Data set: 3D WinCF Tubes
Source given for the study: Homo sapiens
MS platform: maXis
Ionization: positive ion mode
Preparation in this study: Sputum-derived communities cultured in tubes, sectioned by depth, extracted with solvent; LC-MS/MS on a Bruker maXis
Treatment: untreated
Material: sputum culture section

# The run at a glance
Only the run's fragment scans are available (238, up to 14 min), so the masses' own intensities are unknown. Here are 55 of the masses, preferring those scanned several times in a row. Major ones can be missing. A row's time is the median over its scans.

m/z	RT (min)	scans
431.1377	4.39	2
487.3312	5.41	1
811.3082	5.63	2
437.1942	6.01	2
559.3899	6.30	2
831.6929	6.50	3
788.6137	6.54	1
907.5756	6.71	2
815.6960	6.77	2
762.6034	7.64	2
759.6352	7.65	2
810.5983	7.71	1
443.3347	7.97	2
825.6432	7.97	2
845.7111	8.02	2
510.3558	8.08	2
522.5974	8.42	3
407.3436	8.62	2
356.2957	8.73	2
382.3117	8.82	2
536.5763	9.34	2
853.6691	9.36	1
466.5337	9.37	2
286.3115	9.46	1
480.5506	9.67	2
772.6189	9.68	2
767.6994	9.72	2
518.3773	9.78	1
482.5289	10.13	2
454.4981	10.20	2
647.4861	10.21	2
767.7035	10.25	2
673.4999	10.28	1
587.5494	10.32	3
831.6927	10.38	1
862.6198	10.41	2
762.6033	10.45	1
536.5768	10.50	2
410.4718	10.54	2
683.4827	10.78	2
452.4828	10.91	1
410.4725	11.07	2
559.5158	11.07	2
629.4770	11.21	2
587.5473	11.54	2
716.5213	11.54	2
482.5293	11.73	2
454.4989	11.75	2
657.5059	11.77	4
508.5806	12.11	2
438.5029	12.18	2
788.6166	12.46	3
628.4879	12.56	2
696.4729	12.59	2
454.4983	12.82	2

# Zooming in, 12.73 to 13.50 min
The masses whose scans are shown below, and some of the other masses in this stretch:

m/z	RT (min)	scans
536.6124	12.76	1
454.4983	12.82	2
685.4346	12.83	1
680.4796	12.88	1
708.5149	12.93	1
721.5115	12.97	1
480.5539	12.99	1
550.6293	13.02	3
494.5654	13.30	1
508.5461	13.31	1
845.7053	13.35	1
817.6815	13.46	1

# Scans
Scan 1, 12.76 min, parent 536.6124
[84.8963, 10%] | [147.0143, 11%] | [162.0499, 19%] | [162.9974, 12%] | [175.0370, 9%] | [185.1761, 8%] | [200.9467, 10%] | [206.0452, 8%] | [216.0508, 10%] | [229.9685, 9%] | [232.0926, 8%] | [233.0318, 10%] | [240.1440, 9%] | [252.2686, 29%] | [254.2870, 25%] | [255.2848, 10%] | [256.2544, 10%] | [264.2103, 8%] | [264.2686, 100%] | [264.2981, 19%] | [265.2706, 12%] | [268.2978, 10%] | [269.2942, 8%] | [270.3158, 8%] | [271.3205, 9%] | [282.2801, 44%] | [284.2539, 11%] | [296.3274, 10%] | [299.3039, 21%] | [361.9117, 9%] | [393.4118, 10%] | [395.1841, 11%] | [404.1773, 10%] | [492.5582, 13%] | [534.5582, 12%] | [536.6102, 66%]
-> Tentative composition C37H78N+.

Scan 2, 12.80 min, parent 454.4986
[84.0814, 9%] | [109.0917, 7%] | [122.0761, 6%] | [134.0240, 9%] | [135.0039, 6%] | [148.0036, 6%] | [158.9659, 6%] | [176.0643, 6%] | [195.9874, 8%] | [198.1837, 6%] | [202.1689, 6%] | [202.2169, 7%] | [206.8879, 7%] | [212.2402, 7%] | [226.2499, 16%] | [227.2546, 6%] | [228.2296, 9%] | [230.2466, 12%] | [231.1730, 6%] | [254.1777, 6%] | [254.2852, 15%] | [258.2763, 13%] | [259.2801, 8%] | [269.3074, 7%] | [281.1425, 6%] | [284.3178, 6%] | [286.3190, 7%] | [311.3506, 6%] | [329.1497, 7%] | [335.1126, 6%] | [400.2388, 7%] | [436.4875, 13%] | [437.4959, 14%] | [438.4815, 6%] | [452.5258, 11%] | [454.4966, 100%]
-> Tentative composition C30H64NO+.

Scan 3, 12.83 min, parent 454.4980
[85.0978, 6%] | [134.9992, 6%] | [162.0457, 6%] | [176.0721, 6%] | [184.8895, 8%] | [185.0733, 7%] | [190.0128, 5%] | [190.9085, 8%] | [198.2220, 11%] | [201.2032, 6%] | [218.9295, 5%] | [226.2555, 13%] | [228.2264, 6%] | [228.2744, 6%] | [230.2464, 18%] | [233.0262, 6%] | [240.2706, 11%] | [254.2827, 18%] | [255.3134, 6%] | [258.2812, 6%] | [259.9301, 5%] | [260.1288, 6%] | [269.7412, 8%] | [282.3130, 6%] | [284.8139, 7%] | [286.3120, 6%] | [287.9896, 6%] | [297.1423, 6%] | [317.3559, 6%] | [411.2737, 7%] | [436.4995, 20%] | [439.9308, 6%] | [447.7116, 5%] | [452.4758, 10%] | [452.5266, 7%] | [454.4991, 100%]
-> Tentative composition C30H64NO+.

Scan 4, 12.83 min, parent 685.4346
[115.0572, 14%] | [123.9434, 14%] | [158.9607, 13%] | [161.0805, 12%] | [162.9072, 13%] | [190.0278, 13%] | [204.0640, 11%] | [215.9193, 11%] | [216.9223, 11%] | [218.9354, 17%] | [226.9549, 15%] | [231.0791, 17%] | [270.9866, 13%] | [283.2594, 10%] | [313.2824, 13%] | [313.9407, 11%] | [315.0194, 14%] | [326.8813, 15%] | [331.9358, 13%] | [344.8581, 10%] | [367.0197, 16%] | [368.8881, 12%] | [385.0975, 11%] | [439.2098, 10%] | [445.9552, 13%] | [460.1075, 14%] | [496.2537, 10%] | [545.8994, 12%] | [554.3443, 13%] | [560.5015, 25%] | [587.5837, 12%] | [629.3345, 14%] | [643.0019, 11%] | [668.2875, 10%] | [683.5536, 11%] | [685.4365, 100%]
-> Composition C42H63NaO4P+; not identified further. Another ion of the same compound would help confirm this. Much of the strong signal is not assigned to this ion.

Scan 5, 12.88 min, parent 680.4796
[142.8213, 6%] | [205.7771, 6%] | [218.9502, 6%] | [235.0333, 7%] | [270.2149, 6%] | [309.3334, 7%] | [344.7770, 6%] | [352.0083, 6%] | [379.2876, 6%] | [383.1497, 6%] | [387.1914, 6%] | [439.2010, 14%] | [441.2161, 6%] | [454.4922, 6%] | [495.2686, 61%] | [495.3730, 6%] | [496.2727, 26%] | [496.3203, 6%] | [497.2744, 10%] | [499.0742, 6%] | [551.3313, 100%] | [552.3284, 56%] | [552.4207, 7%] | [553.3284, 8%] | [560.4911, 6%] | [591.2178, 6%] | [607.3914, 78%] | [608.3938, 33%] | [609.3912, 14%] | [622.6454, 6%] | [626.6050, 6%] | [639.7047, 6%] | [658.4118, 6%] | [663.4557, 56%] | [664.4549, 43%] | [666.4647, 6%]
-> [M+NH4]+ of C42H63O4P, probably Tris(2,4-di-tert-butylphenyl)phosphate, CC(C)(C)c1ccc(OP(=O)(Oc2ccc(C(C)(C)C)cc2C(C)(C)C)Oc2ccc(C(C)(C)C)cc2C(C)(C)C)c(C(C)(C)C)c1. Confidence 0.80.
Peak formulas, by exact mass:
  666.4647: C41H65NO4P+ loss of CH2
  663.4557: C42H64O4P+ loss of NH3
  607.3914: C38H56O4P+ loss of C4H11N
  551.3313: C34H48O4P+
  441.2161: C26H34O4P+
  439.2010: C26H32O4P+
Ranked candidates for C42H63O4P [M+NH4]+:
  80% Tris(2,4-di-tert-butylphenyl)phosphate, CC(C)(C)c1ccc(OP(=O)(Oc2ccc(C(C)(C)C)cc2C(C)(C)C)Oc2ccc(C(C)(C)C)cc2C(C)(C)C)c(C(C)(C)C)c1
  20% not listed

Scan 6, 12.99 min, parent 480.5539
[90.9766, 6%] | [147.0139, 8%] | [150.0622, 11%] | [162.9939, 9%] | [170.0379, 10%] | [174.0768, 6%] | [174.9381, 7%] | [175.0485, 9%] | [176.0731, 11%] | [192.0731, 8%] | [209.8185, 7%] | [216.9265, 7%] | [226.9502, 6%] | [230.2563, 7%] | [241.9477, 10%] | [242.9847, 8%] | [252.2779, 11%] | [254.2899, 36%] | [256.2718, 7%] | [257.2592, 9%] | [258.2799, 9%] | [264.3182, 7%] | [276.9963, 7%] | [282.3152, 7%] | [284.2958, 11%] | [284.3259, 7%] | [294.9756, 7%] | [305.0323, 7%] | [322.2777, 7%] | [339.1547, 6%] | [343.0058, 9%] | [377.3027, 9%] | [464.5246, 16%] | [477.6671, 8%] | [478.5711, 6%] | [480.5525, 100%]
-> Tentative composition C33H70N+. This scan alone may not settle the call. Much of the strong signal is not assigned to this ion.

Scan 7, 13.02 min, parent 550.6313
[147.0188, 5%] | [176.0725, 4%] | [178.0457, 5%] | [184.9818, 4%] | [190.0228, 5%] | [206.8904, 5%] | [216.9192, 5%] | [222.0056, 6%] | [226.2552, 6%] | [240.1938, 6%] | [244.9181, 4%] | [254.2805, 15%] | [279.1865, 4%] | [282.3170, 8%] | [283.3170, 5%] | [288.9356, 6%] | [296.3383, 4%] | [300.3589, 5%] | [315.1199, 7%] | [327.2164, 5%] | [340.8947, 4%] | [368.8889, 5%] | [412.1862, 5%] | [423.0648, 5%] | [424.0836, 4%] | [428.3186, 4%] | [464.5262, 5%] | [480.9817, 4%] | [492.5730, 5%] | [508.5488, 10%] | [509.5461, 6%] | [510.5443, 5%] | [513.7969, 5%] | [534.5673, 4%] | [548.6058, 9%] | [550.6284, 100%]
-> Tentative composition C38H80N+. This scan alone may not settle the call.

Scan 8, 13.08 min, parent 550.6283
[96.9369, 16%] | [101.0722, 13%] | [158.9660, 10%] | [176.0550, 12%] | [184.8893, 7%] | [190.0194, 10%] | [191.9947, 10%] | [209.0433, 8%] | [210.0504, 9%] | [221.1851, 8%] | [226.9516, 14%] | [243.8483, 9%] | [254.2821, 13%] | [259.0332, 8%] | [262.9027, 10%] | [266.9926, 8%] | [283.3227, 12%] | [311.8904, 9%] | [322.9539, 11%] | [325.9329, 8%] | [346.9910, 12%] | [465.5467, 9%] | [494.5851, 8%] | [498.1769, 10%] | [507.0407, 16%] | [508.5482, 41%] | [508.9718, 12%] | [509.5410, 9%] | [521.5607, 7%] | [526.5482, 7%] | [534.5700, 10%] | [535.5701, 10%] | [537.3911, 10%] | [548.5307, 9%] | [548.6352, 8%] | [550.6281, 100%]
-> Tentative composition C38H80N+. Much of the strong signal is not assigned to this ion.

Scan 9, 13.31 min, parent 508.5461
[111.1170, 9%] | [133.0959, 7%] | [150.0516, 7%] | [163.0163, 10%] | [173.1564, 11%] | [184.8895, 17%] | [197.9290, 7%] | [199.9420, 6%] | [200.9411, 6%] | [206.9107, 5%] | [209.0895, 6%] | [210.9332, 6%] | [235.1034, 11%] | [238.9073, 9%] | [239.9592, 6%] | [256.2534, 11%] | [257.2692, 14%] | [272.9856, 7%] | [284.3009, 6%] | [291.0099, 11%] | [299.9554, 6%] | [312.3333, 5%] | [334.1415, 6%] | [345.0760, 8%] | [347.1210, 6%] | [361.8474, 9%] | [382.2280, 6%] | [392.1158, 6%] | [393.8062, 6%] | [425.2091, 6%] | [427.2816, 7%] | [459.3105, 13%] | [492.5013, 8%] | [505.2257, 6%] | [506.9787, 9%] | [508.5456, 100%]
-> Tentative composition C34H70NO+. This scan alone may not settle the call.

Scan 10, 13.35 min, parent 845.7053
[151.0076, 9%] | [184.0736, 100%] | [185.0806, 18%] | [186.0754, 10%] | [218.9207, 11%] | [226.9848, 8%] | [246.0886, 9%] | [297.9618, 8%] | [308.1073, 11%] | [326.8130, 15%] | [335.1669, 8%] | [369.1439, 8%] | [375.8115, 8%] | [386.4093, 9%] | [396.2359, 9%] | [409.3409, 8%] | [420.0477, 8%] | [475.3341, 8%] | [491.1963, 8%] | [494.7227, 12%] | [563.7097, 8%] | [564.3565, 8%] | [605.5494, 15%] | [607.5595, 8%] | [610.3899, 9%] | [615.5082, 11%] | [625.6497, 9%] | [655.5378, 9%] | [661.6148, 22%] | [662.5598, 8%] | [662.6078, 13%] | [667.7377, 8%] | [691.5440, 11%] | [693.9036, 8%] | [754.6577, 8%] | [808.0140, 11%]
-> Tentatively the lipid PC O-40:2 (C48H94NO7P, [M+NH4]+). This scan alone may not settle the call. Confidence 0.69.
Peak formulas, by exact mass:
  662.6078: C42H80NO4+
  661.6148: C43H81O4+
  615.5082: C36H72O5P+
  185.0806: C9H13O4+

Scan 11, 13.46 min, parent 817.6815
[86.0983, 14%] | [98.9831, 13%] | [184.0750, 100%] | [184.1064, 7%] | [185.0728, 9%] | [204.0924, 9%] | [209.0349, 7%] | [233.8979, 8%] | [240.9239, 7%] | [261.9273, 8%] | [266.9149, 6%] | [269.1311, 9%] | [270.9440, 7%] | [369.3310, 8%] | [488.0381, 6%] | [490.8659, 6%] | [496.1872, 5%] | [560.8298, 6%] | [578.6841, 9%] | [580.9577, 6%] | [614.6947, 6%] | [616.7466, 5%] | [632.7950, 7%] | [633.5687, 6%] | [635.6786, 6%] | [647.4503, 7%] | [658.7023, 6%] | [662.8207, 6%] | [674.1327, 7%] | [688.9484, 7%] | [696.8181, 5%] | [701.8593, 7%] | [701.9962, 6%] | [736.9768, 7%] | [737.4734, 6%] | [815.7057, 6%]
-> Likely the lipid PC O-38:2 (C46H90NO7P, [M+NH4]+). Confidence 0.75.
Peak formulas, by exact mass:
  635.6786: C42H87N2O+
  184.0750: C12H10NO+
  98.9831: H4O4P+

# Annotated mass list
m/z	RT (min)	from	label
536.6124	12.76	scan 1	tentatively C37H78N+
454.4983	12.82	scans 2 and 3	tentatively C30H64NO+
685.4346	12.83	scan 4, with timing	probably [M+Na]+ of the molecule that gives 680.4796 (likely Tris(2,4-di-tert-butylphenyl)phosphate), usually a lab contaminant
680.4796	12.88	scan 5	likely Tris(2,4-di-tert-butylphenyl)phosphate, C42H63O4P [M+NH4]+, usually a lab contaminant
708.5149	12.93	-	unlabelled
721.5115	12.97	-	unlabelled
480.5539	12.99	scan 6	tentatively C33H70N+ (the spectrum may be mixed)
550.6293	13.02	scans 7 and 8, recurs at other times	tentatively C38H80N+ (perhaps background, or a peak's tail)
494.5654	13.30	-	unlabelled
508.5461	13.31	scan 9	tentatively C34H70NO+
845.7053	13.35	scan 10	tentatively PC O-40:2, C48H94NO7P [M+NH4]+
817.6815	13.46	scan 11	likely PC O-38:2, C46H90NO7P [M+NH4]+

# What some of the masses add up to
- At 12.88 min, 2 masses probably come from one molecule, likely Tris(2,4-di-tert-butylphenyl)phosphate (C42H63O4P), usually a lab contaminant: 680.4796 [M+NH4]+ and 685.4346 [M+Na]+.